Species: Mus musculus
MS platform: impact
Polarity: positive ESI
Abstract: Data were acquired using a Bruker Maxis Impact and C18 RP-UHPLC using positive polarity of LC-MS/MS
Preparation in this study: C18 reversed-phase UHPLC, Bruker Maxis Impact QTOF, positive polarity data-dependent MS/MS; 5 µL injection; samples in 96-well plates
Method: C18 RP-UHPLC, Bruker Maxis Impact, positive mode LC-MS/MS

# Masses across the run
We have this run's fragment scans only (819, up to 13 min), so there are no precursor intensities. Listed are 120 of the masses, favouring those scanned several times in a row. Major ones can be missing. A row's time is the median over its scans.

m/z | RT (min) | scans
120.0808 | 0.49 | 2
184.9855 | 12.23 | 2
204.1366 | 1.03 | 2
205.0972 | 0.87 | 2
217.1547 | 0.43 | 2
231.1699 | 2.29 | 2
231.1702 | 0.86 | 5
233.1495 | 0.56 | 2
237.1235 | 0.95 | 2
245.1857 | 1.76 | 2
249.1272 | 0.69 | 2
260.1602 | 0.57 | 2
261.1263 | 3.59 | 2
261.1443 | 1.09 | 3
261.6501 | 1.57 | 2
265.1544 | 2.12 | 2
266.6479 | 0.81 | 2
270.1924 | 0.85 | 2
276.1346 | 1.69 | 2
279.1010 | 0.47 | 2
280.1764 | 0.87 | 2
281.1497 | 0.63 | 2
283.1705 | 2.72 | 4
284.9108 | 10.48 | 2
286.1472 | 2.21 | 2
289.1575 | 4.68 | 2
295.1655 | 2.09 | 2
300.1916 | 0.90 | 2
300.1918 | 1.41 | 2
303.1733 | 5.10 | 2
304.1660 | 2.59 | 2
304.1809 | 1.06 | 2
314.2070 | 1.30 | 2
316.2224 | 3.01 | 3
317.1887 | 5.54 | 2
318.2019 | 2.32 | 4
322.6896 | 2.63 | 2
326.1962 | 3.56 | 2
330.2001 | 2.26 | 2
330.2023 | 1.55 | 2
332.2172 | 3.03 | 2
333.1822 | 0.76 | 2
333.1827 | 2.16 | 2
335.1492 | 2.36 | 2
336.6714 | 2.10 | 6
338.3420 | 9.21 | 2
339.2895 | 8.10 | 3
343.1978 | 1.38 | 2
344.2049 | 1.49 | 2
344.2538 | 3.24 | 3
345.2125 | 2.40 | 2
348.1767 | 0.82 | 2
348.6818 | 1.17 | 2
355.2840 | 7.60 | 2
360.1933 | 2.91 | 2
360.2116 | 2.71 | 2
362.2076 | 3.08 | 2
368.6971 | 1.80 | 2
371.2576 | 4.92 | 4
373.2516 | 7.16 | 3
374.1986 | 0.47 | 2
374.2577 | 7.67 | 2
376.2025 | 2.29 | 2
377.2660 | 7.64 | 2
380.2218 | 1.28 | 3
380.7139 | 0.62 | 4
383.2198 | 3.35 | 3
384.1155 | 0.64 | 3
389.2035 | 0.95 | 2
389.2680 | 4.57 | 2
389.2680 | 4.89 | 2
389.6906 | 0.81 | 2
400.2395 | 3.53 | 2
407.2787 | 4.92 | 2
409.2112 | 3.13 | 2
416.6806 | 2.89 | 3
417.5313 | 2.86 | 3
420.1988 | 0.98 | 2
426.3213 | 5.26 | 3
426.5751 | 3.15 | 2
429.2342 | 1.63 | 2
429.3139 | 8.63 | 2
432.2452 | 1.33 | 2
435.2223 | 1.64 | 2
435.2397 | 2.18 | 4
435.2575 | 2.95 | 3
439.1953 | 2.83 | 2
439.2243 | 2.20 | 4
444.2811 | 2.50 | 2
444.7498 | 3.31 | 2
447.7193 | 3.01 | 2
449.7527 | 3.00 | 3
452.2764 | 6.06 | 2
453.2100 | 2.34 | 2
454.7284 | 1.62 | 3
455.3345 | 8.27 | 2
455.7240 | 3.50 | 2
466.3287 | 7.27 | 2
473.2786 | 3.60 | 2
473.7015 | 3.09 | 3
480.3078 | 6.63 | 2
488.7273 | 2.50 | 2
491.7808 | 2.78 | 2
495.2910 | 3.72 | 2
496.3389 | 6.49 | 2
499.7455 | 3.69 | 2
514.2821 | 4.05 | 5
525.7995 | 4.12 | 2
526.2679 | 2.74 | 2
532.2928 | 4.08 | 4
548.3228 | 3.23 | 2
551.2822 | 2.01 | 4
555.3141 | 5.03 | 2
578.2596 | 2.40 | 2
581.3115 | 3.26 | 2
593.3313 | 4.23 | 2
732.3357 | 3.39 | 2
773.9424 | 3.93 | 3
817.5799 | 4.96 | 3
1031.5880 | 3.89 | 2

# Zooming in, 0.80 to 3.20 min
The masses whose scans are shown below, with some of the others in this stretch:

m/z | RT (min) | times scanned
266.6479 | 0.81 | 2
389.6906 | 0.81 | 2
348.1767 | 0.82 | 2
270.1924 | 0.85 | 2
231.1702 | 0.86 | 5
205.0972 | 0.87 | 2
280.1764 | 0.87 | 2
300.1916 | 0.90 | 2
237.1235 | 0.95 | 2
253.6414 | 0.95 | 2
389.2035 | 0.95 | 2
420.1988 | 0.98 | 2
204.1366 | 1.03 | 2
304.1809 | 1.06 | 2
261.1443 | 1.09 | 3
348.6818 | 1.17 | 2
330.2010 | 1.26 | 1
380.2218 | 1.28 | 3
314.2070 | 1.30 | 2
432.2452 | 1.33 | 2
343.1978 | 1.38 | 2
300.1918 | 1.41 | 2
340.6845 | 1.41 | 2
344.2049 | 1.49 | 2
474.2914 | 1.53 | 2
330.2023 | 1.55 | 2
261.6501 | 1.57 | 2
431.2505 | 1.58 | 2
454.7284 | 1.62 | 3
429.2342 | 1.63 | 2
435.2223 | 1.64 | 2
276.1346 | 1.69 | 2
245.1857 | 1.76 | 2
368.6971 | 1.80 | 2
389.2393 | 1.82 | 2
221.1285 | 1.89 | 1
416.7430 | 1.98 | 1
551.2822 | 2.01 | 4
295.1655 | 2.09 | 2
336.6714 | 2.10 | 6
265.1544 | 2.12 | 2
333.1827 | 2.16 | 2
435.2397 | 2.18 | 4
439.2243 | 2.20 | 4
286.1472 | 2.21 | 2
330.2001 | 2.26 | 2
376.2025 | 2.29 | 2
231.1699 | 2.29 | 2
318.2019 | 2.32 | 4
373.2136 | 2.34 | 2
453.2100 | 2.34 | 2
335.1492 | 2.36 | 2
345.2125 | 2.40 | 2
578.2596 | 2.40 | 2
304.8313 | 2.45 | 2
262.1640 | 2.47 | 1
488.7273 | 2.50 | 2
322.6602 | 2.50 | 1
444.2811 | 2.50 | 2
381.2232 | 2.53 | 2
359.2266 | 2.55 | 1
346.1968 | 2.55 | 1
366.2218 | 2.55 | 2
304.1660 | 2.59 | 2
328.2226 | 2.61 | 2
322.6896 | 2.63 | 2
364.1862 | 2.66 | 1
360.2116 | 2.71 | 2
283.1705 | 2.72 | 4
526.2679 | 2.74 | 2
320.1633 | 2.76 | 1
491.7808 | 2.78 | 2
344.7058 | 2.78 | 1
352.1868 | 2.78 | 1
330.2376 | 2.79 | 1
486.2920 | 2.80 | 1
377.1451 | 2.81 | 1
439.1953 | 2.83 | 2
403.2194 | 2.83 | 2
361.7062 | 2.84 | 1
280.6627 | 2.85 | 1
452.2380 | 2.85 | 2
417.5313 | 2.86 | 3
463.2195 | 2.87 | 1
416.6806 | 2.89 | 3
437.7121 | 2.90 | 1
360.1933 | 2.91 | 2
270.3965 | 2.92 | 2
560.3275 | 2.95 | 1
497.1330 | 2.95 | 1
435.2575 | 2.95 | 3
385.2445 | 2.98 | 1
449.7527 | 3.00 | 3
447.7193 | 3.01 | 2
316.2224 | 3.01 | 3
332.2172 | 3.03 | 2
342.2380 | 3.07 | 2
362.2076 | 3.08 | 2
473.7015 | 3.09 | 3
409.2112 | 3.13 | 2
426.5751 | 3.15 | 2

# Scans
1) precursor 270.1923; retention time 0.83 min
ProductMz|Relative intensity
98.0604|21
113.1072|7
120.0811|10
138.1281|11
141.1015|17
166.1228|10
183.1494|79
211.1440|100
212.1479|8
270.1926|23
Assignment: C12H24N5O2+; most likely C12H23N5O2 as [M+H]+. No structure assigned. Confidence 0.96.
Fragment ions: m/z 270.1926 precursor | m/z 211.1440 C11H19N2O2+ loss of CH5N3 | m/z 183.1494 C10H19N2O+ loss of C2H5N3O | m/z 166.1228 C10H16NO+ loss of C2H8N4O | m/z 141.1015 C7H13N2O+ loss of C5H11N3O | m/z 138.1281 C9H16N+ loss of C3H8N4O2 | m/z 113.1072 C6H13N2+ loss of C6H11N3O2 | m/z 98.0604 C5H8NO+ loss of C7H16N4O
Structure candidates for C12H23N5O2 [M+H]+, most likely first: cyclo(L-Leu-Arg), CC(C)CC1NC(=O)C(CCCNC(=N)N)NC1=O 0.44 | CCC(C)C1NC(=O)C(CCCNC(=N)N)NC1=O (in silico) 0.07 | not listed 0.49

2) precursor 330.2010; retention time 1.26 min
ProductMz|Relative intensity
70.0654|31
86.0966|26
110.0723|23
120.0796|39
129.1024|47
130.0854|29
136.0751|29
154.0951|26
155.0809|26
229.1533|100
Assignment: C15H28N3O5+; most likely C15H27N3O5 as [M+H]+. No structure assigned. Confidence 0.95.
Fragment ions: m/z 229.1533 C11H21N2O3+ loss of C4H7NO2 | m/z 155.0809 C7H11N2O2+ loss of C8H17NO3 | m/z 136.0751 C8H10NO+ loss of C7H18N2O4 | m/z 130.0854 C6H12NO2+ | m/z 86.0966 C5H12N+ | m/z 70.0654 C4H8N+
Structure candidates for C15H27N3O5 [M+H]+, most likely first: Thr-Pro-Ile, CCC(C)C(NC(=O)C1CCCN1C(=O)C(N)C(C)O)C(=O)O 0.14 | Thr-Pro-Leu, CC(C)CC(NC(=O)C1CCCN1C(=O)C(N)C(C)O)C(=O)O 0.07 | not listed 0.79

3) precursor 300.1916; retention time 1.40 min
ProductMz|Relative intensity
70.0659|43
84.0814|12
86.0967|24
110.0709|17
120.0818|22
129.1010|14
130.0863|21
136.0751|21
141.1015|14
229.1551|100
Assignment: C14H26N3O4+; most likely C14H25N3O4 as [M+H]+. No structure assigned. Confidence 0.90.
Fragment ions: m/z 229.1551 C11H21N2O3+ loss of C3H5NO | m/z 141.1015 C7H13N2O+ loss of C7H13NO3 | m/z 136.0751 C8H10NO+ loss of C6H16N2O3 | m/z 130.0863 C6H12NO2+ loss of C8H14N2O2 | m/z 110.0709 C5H8N3+ loss of C9H18O4 | m/z 86.0967 C5H12N+ | m/z 84.0814 C5H10N+ | m/z 70.0659 C4H8N+
Structure candidates for C14H25N3O4 [M+H]+, most likely first: Ala-Pro-Ile, CCC(C)C(NC(=O)C1CCCN1C(=O)C(C)N)C(=O)O 0.48 | Ala-Pro-Leu, CC(C)CC(NC(=O)C1CCCN1C(=O)C(C)N)C(=O)O 0.12 | not listed 0.40

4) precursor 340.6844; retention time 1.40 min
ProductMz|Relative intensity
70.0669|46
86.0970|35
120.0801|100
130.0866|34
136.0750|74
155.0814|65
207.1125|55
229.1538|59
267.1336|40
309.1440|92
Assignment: Low-mass fragments fit 130.0866 C6H12NO2+. Formula: undetermined. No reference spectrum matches.

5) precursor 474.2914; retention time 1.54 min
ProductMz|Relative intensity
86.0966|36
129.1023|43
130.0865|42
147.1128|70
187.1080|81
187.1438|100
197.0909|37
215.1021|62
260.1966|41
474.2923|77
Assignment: C21H40N5O7+; most likely C21H39N5O7 as [M+H]+. No structure assigned. Confidence 0.96. Likely class: Carboxylic acids and derivatives.
Fragment ions: m/z 474.2923 precursor | m/z 260.1966 C12H26N3O3+ | m/z 215.1021 C9H15N2O4+ | m/z 197.0909 C9H13N2O3+ | m/z 187.1438 C9H19N2O2+ | m/z 187.1080 C8H15N2O3+ | m/z 130.0865 C6H12NO2+ | m/z 86.0966 C5H12N+
Structure candidates for C21H39N5O7 [M+H]+, most likely first: CC(=O)NC(C)C(=O)NC(C(=O)NC(CC(C)C)C(=O)NC(CCCCN)C(=O)O)C(C)O (in silico) 0.13 | not listed 0.87

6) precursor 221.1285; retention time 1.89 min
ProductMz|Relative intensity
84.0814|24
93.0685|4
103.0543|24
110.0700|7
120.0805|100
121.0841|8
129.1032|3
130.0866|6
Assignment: C12H17N2O2+; most likely C12H16N2O2 as [M+H]+. No structure assigned. Confidence 0.94. Likely class: Carboxylic acids and derivatives.
Fragment ions: m/z 130.0866 C6H12NO2+ loss of C6H5N | m/z 103.0543 C8H7+ loss of C4H10N2O2 | m/z 84.0814 C5H10N+ loss of C7H7NO2

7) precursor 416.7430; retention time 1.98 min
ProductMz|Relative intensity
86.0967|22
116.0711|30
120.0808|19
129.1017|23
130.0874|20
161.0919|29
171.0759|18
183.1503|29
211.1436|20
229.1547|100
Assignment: Low-mass fragments fit 171.0759 C7H11N2O3+, 161.0919 C6H13N2O3+, 116.0711 C5H10NO2+, 86.0967 C5H12N+. Often a marker: 86.0967 (leucine or isoleucine immonium); isomers are possible. Formula: undetermined. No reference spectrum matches.

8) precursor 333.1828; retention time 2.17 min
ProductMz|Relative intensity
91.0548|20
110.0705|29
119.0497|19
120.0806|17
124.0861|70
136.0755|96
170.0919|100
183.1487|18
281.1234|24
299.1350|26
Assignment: Low-mass fragments fit 124.0861 C6H10N3+, 110.0705 C5H8N3+. Often a marker: 110.0705 (histidine immonium); isomers are possible. Formula: undetermined. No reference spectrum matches.

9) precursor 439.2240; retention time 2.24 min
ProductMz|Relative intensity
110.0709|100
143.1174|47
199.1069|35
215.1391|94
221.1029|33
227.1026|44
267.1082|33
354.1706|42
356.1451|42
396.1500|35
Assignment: Low-mass fragments fit 143.1174 C7H15N2O+, 110.0709 C5H8N3+. Often a marker: 110.0709 (histidine immonium); isomers are possible. Formula: undetermined. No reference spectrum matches.

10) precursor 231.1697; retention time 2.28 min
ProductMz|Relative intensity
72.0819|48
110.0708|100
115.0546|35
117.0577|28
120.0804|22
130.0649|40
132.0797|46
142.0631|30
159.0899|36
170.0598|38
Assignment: C11H23N2O3+; most likely C11H22N2O3 as [M+H]+. No structure assigned.

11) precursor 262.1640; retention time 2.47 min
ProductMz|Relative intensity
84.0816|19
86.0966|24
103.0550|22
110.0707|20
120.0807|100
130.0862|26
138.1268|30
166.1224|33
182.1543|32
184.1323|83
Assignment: C12H24NO5+; most likely C12H23NO5 as [M+H]+. No structure assigned. Confidence 0.94.
Fragment ions: m/z 184.1323 C10H18NO2+ loss of C2H6O3 | m/z 182.1543 C11H20NO+ loss of CH4O4 | m/z 166.1224 C10H16NO+ | m/z 138.1268 C9H16N+ loss of C3H8O5 | m/z 130.0862 C6H12NO2+ loss of C6H12O3 | m/z 86.0966 C5H12N+ loss of C7H12O5

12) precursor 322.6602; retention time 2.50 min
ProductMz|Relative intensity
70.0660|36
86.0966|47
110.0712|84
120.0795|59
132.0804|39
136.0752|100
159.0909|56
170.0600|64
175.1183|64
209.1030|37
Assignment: Low-mass fragments fit 86.0966 C5H12N+. Often a marker: 86.0966 (leucine or isoleucine immonium); isomers are possible. Formula: undetermined. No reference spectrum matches.

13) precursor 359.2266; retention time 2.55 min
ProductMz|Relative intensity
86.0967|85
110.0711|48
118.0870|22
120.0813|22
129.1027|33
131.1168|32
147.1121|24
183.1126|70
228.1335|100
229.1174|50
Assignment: C16H31N4O5+; most likely C16H30N4O5 as [M+H]+. No structure assigned. Confidence 0.97. Likely class: Carboxylic acids and derivatives.
Fragment ions: m/z 229.1174 C10H17N2O4+ loss of C6H14N2O | m/z 228.1335 C10H18N3O3+ loss of C6H13NO2 | m/z 183.1126 C9H15N2O2+ loss of C7H16N2O3 | m/z 131.1168 C6H15N2O+ | m/z 110.0711 C5H8N3+ | m/z 86.0967 C5H12N+
Structure candidates for C16H30N4O5 [M+H]+, most likely first: Ile-Gln-Val, CCC(C)C(N)C(=O)NC(CCC(N)=O)C(=O)NC(C(=O)O)C(C)C 0.18 | Leu-Gln-Val, CC(C)CC(N)C(=O)NC(CCC(N)=O)C(=O)NC(C(=O)O)C(C)C 0.09 | not listed 0.73

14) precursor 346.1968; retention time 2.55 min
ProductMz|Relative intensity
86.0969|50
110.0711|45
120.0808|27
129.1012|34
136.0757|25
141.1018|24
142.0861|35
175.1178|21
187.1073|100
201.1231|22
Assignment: C15H28N3O6+; most likely C15H27N3O6 as [M+H]+. No structure assigned. Confidence 0.94.
Fragment ions: m/z 201.1231 C9H17N2O3+ loss of C6H11NO3 | m/z 187.1073 C8H15N2O3+ loss of C7H13NO3 | m/z 142.0861 C7H12NO2+ | m/z 141.1018 C7H13N2O+ | m/z 136.0757 C8H10NO+ | m/z 110.0711 C5H8N3+ | m/z 86.0969 C5H12N+

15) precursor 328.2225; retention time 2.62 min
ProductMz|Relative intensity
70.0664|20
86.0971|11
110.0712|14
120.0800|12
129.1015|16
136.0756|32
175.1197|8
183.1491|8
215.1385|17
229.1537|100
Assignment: C16H30N3O4+; most likely C16H29N3O4 as [M+H]+. No structure assigned. Confidence 0.96.
Fragment ions: m/z 229.1537 C11H21N2O3+ loss of C5H9NO | m/z 215.1385 C10H19N2O3+ loss of C6H11NO | m/z 183.1491 C10H19N2O+ loss of C6H11NO3 | m/z 136.0756 C8H10NO+ loss of C8H20N2O3 | m/z 110.0712 C5H8N3+ | m/z 86.0971 C5H12N+
Structure candidates for C16H29N3O4 [M+H]+, most likely first: Diprotin B, CC(C)CC(NC(=O)C1CCCN1C(=O)C(N)C(C)C)C(=O)O 0.31 | CCC(C)C(NC(=O)C1CCCN1C(=O)C(N)C(C)C)C(=O)O 0.10 | not listed 0.59

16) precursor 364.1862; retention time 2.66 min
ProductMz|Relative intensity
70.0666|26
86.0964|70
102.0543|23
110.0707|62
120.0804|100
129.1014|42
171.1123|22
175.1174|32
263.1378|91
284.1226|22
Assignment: C18H26N3O5+; most likely C18H25N3O5 as [M+H]+. No structure assigned. Confidence 0.91.
Fragment ions: m/z 284.1226 C12H18N3O5+ loss of C6H8 | m/z 263.1378 C14H19N2O3+ loss of C4H7NO2 | m/z 171.1123 C8H15N2O2+ loss of C10H11NO3 | m/z 110.0707 C5H8N3+ | m/z 102.0543 C4H8NO2+ | m/z 86.0964 C5H12N+
Structure candidates for C18H25N3O5 [M+H]+, most likely first: Thr-Pro-Phe, CC(O)C(N)C(=O)N1CCCC1C(=O)NC(Cc1ccccc1)C(=O)O 0.26 | not listed 0.74

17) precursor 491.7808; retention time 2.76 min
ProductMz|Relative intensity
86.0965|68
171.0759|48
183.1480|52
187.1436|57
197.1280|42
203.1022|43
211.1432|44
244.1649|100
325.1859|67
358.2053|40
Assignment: Low-mass fragments fit 171.0759 C7H11N2O3+, 86.0965 C5H12N+. Often a marker: 86.0965 (leucine or isoleucine immonium); isomers are possible. Formula: undetermined. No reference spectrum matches.

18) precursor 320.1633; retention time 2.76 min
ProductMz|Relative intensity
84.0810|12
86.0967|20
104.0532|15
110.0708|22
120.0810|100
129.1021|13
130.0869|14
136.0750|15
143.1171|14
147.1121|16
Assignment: C13H26N3O4S+; most likely C13H25N3O4S as [M+H]+. No structure assigned. A better scan would help confirm this. Confidence 0.90.
Fragment ions: m/z 143.1171 C7H15N2O+ loss of C6H11NO3S | m/z 136.0750 C8H10NO+ | m/z 130.0869 C6H12NO2+ loss of C7H14N2O2S | m/z 110.0708 C5H8N3+ | m/z 104.0532 C4H10NS+ | m/z 86.0967 C5H12N+ | m/z 84.0810 C5H10N+

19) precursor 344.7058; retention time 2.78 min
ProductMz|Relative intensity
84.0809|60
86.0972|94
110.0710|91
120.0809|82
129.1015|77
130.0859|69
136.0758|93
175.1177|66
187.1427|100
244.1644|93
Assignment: Low-mass fragments fit 136.0758 C8H10NO+, 130.0859 C6H12NO2+, 110.0710 C5H8N3+, 84.0809 C5H10N+. Often a marker: 136.0758 (tyrosine immonium), 110.0710 (histidine immonium), 84.0809 (lysine or pipecolate immonium); isomers are possible. Formula: undetermined. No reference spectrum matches.

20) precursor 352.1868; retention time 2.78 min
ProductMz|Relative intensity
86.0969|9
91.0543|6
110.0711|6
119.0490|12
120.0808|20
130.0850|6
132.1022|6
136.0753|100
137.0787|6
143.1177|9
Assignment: Tentatively Tyr-Gly-Leu, CC(C)CC(NC(=O)CNC(=O)C(N)Cc1ccc(O)cc1)C(=O)O or a related isomer (C17H25N3O5, [M+H]+). Confidence 0.52.
Fragment ions: m/z 143.1177 C7H15N2O+ | m/z 136.0753 C8H10NO+ | m/z 132.1022 C6H14NO2+ | m/z 130.0850 C6H12NO2+ | m/z 119.0490 C8H7O+ | m/z 110.0711 C5H8N3+ | m/z 91.0543 C7H7+ | m/z 86.0969 C5H12N+
Structure candidates for C17H25N3O5 [M+H]+, most likely first: Tyr-Gly-Leu, CC(C)CC(NC(=O)CNC(=O)C(N)Cc1ccc(O)cc1)C(=O)O 0.24 | Tyr-Gly-Ile, CCC(C)C(NC(=O)CNC(=O)C(N)Cc1ccc(O)cc1)C(=O)O 0.07 | not listed 0.69

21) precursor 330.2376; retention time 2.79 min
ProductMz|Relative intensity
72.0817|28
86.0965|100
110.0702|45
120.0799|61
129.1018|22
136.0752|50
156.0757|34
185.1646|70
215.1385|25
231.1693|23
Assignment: Tentative composition C16H32N3O4+. Confidence 0.55.
Fragment ions: m/z 231.1693 C11H23N2O3+ loss of C5H9NO | m/z 215.1385 C10H19N2O3+ loss of C6H13NO | m/z 185.1646 C10H21N2O+ loss of C6H11NO3 | m/z 156.0757 C6H10N3O2+ loss of C10H22O2 | m/z 136.0752 C8H10NO+ | m/z 110.0702 C5H8N3+ | m/z 86.0965 C5H12N+
Structure candidates for C16H31N3O4 [M+H]+, most likely first: Leu-Val-Val, CC(C)CC(N)C(=O)NC(C(=O)NC(C(=O)O)C(C)C)C(C)C 0.23 | Val-Ile-Val, CCC(C)C(NC(=O)C(N)C(C)C)C(=O)NC(C(=O)O)C(C)C 0.08 | Ile-Val-Val, CCC(C)C(N)C(=O)NC(C(=O)NC(C(=O)O)C(C)C)C(C)C 0.06 | Val-Leu-Val, CC(C)CC(NC(=O)C(N)C(C)C)C(=O)NC(C(=O)O)C(C)C 0.03 | not listed 0.60

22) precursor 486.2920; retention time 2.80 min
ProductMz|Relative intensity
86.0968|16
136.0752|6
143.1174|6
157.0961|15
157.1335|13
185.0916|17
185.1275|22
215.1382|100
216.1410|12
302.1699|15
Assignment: C22H40N5O7+; most likely C22H39N5O7 as [M+H]+. No structure assigned. Confidence 0.95. Likely class: Polypeptides.
Fragment ions: m/z 302.1699 C13H24N3O5+ loss of C9H16N2O2 | m/z 215.1382 C10H19N2O3+ | m/z 185.1275 C9H17N2O2+ | m/z 185.0916 C8H13N2O3+ | m/z 157.1335 C8H17N2O+ | m/z 157.0961 C7H13N2O2+ | m/z 143.1174 C7H15N2O+ | m/z 136.0752 C8H10NO+ | m/z 86.0968 C5H12N+
Structure candidates for C22H39N5O7 [M+H]+, most likely first: CC(C)CC(N)C(=O)NC(C)C(=O)NC(CO)C(=O)N1CCCC1C(=O)NC(C(=O)O)C(C)C (in silico) 0.09 | CC(C)CC(NC(=O)C(C)N)C(=O)NC(CO)C(=O)N1CCCC1C(=O)NC(C(=O)O)C(C)C (in silico) 0.03 | not listed 0.88

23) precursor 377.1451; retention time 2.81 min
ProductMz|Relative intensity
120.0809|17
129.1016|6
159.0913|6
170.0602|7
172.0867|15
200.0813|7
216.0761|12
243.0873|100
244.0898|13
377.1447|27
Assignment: [M+H]+ of C17H20N4O6, probably Riboflavin, Cc1cc2nc3c(=O)[nH]c(=O)nc-3n(CC(O)C(O)C(O)CO)c2cc1C. Confidence 0.90. Likely class: Pteridines and derivatives.
Fragment ions: m/z 377.1447 precursor | m/z 243.0873 C12H11N4O2+ (piece *n1c2nc(=O)[nH]c(=O)c-2nc2cc(C)c(C)cc21) | m/z 216.0761 C11H10N3O2+ loss of C6H11NO4 | m/z 200.0813 C11H10N3O+ loss of C6H11NO5 | m/z 172.0867 C10H10N3+ | m/z 170.0602 C11H8NO+ | m/z 159.0913 C10H11N2+
Structure candidates for C17H20N4O6 [M+H]+, most likely first: Riboflavin, Cc1cc2nc3c(=O)[nH]c(=O)nc-3n(CC(O)C(O)C(O)CO)c2cc1C 0.90 | not listed 0.10

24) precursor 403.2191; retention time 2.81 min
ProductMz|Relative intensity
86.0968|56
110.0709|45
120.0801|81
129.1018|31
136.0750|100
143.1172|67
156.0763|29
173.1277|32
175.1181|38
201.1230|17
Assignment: Tentative composition C17H31N4O7+. A better scan would help confirm this. Confidence 0.50.
Fragment ions: m/z 201.1230 C9H17N2O3+ | m/z 175.1181 C6H15N4O2+ | m/z 173.1277 C8H17N2O2+ | m/z 156.0763 C6H10N3O2+ | m/z 143.1172 C7H15N2O+ | m/z 136.0750 C8H10NO+ | m/z 110.0709 C5H8N3+ | m/z 86.0968 C5H12N+

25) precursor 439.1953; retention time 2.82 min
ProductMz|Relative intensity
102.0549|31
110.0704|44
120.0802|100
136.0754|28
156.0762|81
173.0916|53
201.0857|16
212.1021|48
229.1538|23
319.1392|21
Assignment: Low-mass fragments fit 173.0916 C7H13N2O3+, 156.0762 C6H10N3O2+, 136.0754 C8H10NO+, 110.0704 C5H8N3+, 102.0549 C4H8NO2+. Often a marker: 136.0754 (tyrosine immonium), 110.0704 (histidine immonium); isomers are possible. Formula: undetermined. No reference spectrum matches.

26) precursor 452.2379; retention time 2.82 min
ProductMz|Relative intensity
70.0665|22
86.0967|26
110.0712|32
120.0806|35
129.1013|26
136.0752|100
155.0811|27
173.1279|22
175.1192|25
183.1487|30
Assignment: Low-mass fragments fit 155.0811 C7H11N2O2+, 86.0967 C5H12N+. Often a marker: 86.0967 (leucine or isoleucine immonium); isomers are possible. Formula: undetermined. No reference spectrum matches.

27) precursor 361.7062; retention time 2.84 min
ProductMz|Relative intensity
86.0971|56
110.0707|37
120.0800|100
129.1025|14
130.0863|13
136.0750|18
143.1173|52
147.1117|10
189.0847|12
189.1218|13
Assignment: Low-mass fragments fit 130.0863 C6H12NO2+, 110.0707 C5H8N3+. Often a marker: 110.0707 (histidine immonium); isomers are possible. Formula: undetermined. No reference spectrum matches.

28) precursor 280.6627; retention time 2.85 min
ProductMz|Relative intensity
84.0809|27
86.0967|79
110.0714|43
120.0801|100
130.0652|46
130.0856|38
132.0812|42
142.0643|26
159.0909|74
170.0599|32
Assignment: Formula: undetermined. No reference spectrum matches.

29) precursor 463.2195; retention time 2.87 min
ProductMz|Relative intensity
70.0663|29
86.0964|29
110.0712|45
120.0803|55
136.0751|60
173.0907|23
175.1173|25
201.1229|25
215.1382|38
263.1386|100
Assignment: C22H31N4O7+; most likely C22H30N4O7 as [M+H]+. No structure assigned. Confidence 0.71.
Fragment ions: m/z 263.1386 C14H19N2O3+ | m/z 215.1382 C10H19N2O3+ | m/z 201.1229 C9H17N2O3+ | m/z 173.0907 C7H13N2O3+ | m/z 136.0751 C8H10NO+ | m/z 110.0712 C5H8N3+ | m/z 86.0964 C5H12N+
Structure candidates for C22H30N4O7 [M+H]+, most likely first: CC(NC(=O)C(N)CCC(=O)O)C(=O)N1CCCC1C(=O)NC(Cc1ccccc1)C(=O)O (in silico) 0.15 | CC(N)C(=O)NC(CCC(=O)O)C(=O)N1CCCC1C(=O)NC(Cc1ccccc1)C(=O)O (in silico) 0.03 | not listed 0.82

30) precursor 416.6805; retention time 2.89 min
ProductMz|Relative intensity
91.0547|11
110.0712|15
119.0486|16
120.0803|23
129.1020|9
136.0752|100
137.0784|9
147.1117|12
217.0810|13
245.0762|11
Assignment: Low-mass fragments fit 136.0752 C8H10NO+, 91.0547 C7H7+. Often a marker: 136.0752 (tyrosine immonium); isomers are possible. Formula: undetermined. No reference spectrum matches.

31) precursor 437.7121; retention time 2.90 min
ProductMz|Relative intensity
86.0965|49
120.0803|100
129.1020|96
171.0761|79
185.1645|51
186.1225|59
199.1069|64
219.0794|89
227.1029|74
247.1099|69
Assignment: Low-mass fragments fit 171.0761 C7H11N2O3+, 86.0965 C5H12N+. Often a marker: 86.0965 (leucine or isoleucine immonium); isomers are possible. Formula: undetermined. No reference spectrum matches.

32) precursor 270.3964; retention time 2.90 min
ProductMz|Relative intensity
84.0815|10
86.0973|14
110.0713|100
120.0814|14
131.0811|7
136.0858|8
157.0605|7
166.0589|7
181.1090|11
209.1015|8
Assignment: Formula: undetermined. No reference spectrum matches.

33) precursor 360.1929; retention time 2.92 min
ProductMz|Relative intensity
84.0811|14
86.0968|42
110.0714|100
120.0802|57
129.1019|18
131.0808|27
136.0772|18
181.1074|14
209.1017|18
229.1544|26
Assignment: Tentative composition C16H30N3O4S+. A better scan would help confirm this. Confidence 0.73.
Fragment ions: m/z 229.1544 C11H21N2O3+ loss of C5H9NOS | m/z 131.0808 C5H11N2O2+ | m/z 110.0714 C5H8N3+ | m/z 86.0968 C5H12N+ | m/z 84.0811 C5H10N+
Structure candidates for C16H29N3O4S [M+H]+, most likely first: Met-Pro-Ile, CCC(C)C(NC(=O)C1CCCN1C(=O)C(N)CCSC)C(=O)O 0.16 | Met-Pro-Leu, CSCCC(N)C(=O)N1CCCC1C(=O)NC(CC(C)C)C(=O)O 0.13 | not listed 0.71

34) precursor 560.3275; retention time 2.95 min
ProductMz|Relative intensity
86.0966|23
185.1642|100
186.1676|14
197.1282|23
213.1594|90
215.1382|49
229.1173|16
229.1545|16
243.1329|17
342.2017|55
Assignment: Tentatively CCC(C)C(NC(=O)C(NC(=O)C(CC(C)C)NC(=O)C(N)CCC(=O)O)C(C)C)C(=O)NC(CO)C(=O)O or a related isomer (C25H45N5O9, [M+H]+). Confidence 0.52.
Fragment ions: m/z 342.2017 C16H28N3O5+ | m/z 243.1329 C11H19N2O4+ | m/z 229.1545 C11H21N2O3+ | m/z 229.1173 C10H17N2O4+ | m/z 215.1382 C10H19N2O3+ | m/z 213.1594 C11H21N2O2+ | m/z 197.1282 C10H17N2O2+ | m/z 185.1642 C10H21N2O+ | m/z 86.0966 C5H12N+

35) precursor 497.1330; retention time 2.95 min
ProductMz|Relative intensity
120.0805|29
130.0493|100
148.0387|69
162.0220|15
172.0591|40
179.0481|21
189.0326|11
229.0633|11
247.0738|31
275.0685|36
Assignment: C20H25N4O9S+; most likely C20H24N4O9S as [M+H]+. No structure assigned. Confidence 0.78. Likely class: Carboxylic acids and derivatives.
Fragment ions: m/z 172.0591 C7H10NO4+ | m/z 162.0220 C5H8NO3S+ | m/z 148.0387 C8H6NO2+ | m/z 130.0493 C5H8NO3+
Structure candidates for C20H24N4O9S [M+H]+, most likely first: CC(=O)NC(CCC(=O)NC(CSC(=O)c1ccccc1NC=O)C(=O)NCC(=O)O)C(=O)O (in silico) 0.10 | not listed 0.90

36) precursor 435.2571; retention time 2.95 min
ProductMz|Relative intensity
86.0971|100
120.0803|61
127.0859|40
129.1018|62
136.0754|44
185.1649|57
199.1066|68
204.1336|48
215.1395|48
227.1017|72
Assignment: Low-mass fragments fit 136.0754 C8H10NO+. Often a marker: 136.0754 (tyrosine immonium); isomers are possible. Formula: undetermined. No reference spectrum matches.

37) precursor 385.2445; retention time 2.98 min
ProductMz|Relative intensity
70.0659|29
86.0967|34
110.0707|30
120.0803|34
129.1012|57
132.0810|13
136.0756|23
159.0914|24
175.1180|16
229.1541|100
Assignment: C18H33N4O5+; most likely C18H32N4O5 as [M+H]+. No structure assigned. Confidence 0.95.
Fragment ions: m/z 229.1541 C11H21N2O3+ loss of C7H12N2O2 | m/z 175.1180 C6H15N4O2+ | m/z 159.0914 C10H11N2+ | m/z 136.0756 C8H10NO+ | m/z 132.0810 C9H10N+ | m/z 110.0707 C5H8N3+ | m/z 86.0967 C5H12N+ | m/z 70.0659 C4H8N+
Structure candidates for C18H32N4O5 [M+H]+, most likely first: CCC(C)C(NC(=O)C1CCCN1C(=O)C(NC(=O)CN)C(C)C)C(=O)O (in silico) 0.12 | CC(C)CC(NC(=O)C1CCCN1C(=O)C(NC(=O)CN)C(C)C)C(=O)O (in silico) 0.05 | not listed 0.83

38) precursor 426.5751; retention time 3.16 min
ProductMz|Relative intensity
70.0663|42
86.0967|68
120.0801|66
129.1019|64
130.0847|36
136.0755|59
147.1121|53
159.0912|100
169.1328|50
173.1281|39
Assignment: Low-mass fragments fit 173.1281 C8H17N2O2+, 159.0912 C10H11N2+, 136.0755 C8H10NO+, 86.0967 C5H12N+. Often a marker: 159.0912 (tryptophan immonium), 136.0755 (tyrosine immonium), 86.0967 (leucine or isoleucine immonium); isomers are possible. Formula: undetermined. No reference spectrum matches.

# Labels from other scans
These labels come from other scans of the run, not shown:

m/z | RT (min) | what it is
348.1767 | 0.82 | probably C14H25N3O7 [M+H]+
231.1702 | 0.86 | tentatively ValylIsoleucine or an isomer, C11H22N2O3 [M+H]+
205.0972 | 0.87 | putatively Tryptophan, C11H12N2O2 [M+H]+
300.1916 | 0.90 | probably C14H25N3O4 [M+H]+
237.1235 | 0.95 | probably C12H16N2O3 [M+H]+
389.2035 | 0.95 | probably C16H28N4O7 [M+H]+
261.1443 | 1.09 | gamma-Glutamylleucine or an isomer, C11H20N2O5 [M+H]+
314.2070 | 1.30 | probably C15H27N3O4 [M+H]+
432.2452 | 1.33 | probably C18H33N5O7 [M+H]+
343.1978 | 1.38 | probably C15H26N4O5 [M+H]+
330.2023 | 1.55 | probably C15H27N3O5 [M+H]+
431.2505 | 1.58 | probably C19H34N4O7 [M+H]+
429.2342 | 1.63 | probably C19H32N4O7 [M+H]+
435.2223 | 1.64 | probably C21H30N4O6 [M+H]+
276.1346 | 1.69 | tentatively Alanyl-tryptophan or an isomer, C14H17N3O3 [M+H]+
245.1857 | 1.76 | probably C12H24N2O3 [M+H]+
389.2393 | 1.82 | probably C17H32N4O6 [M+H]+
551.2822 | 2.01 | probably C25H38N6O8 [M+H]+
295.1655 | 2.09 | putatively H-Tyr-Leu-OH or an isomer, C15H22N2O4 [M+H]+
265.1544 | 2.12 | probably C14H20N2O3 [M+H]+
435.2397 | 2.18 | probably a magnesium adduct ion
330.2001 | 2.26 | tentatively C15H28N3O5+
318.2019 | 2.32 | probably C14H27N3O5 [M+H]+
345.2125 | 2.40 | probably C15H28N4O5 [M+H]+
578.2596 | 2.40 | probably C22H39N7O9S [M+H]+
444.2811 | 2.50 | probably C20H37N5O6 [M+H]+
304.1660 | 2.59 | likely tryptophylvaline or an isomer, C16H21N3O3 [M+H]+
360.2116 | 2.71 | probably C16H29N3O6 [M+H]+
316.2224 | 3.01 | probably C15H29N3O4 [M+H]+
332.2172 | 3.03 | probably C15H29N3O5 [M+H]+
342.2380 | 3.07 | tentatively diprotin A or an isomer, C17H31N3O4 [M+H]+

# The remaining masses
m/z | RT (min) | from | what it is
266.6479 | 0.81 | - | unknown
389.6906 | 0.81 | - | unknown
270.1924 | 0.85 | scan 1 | probably C12H23N5O2 [M+H]+
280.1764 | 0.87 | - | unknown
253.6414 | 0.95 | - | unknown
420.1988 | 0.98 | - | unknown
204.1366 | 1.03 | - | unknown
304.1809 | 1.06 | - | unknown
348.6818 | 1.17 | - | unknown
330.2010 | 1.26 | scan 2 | probably C15H27N3O5 [M+H]+
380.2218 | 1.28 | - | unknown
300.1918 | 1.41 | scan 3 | probably C14H25N3O4 [M+H]+
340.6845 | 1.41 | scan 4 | unknown
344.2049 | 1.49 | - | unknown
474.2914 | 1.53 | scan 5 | probably C21H39N5O7 [M+H]+
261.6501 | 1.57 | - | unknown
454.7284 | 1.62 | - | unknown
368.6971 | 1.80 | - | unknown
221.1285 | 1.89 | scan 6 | probably C12H16N2O2 [M+H]+
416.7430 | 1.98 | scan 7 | unknown
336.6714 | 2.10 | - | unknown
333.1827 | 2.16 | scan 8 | unknown
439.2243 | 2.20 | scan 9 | unknown
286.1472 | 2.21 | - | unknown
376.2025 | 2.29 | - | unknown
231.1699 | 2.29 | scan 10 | probably C11H22N2O3 [M+H]+
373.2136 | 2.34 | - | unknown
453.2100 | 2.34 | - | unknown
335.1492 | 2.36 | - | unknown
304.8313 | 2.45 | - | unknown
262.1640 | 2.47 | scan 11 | probably C12H23NO5 [M+H]+
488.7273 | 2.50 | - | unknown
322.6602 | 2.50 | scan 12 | unknown
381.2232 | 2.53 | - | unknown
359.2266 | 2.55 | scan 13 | probably C16H30N4O5 [M+H]+
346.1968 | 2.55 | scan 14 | probably C15H27N3O6 [M+H]+
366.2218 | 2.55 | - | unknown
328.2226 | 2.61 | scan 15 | probably C16H29N3O4 [M+H]+
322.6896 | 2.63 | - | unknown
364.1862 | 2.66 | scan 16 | probably C18H25N3O5 [M+H]+
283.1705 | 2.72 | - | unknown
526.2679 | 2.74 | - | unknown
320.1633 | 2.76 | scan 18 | probably C13H25N3O4S [M+H]+
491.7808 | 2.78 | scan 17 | unknown
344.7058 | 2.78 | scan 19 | unknown
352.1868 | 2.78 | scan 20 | tentatively Tyr-Gly-Leu or an isomer, C17H25N3O5 [M+H]+
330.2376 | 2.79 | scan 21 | tentatively C16H32N3O4+
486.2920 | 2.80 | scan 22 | probably C22H39N5O7 [M+H]+
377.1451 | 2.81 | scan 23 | likely Riboflavin, C17H20N4O6 [M+H]+
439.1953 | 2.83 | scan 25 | unknown
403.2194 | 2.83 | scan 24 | tentatively C17H31N4O7+
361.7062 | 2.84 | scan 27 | unknown
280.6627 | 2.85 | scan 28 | unknown
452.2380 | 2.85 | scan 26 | unknown
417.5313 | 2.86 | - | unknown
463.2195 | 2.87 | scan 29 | probably C22H30N4O7 [M+H]+
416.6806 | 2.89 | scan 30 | unknown
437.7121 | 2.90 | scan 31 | unknown
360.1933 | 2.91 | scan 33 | tentatively C16H30N3O4S+
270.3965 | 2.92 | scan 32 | unknown
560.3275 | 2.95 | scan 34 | tentatively CCC(C)C(NC(=O)C(NC(=O)C(CC(C)C)NC(=O)C(N)CCC(=O)O)C(C)C)C(=O)NC(CO)C(=O)O or an isomer, C25H45N5O9 [M+H]+
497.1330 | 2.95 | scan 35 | probably C20H24N4O9S [M+H]+
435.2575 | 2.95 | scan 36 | unknown
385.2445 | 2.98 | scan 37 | probably C18H32N4O5 [M+H]+
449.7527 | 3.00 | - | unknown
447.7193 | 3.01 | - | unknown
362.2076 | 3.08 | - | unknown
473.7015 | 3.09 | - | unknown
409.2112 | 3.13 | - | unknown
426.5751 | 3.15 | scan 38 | unknown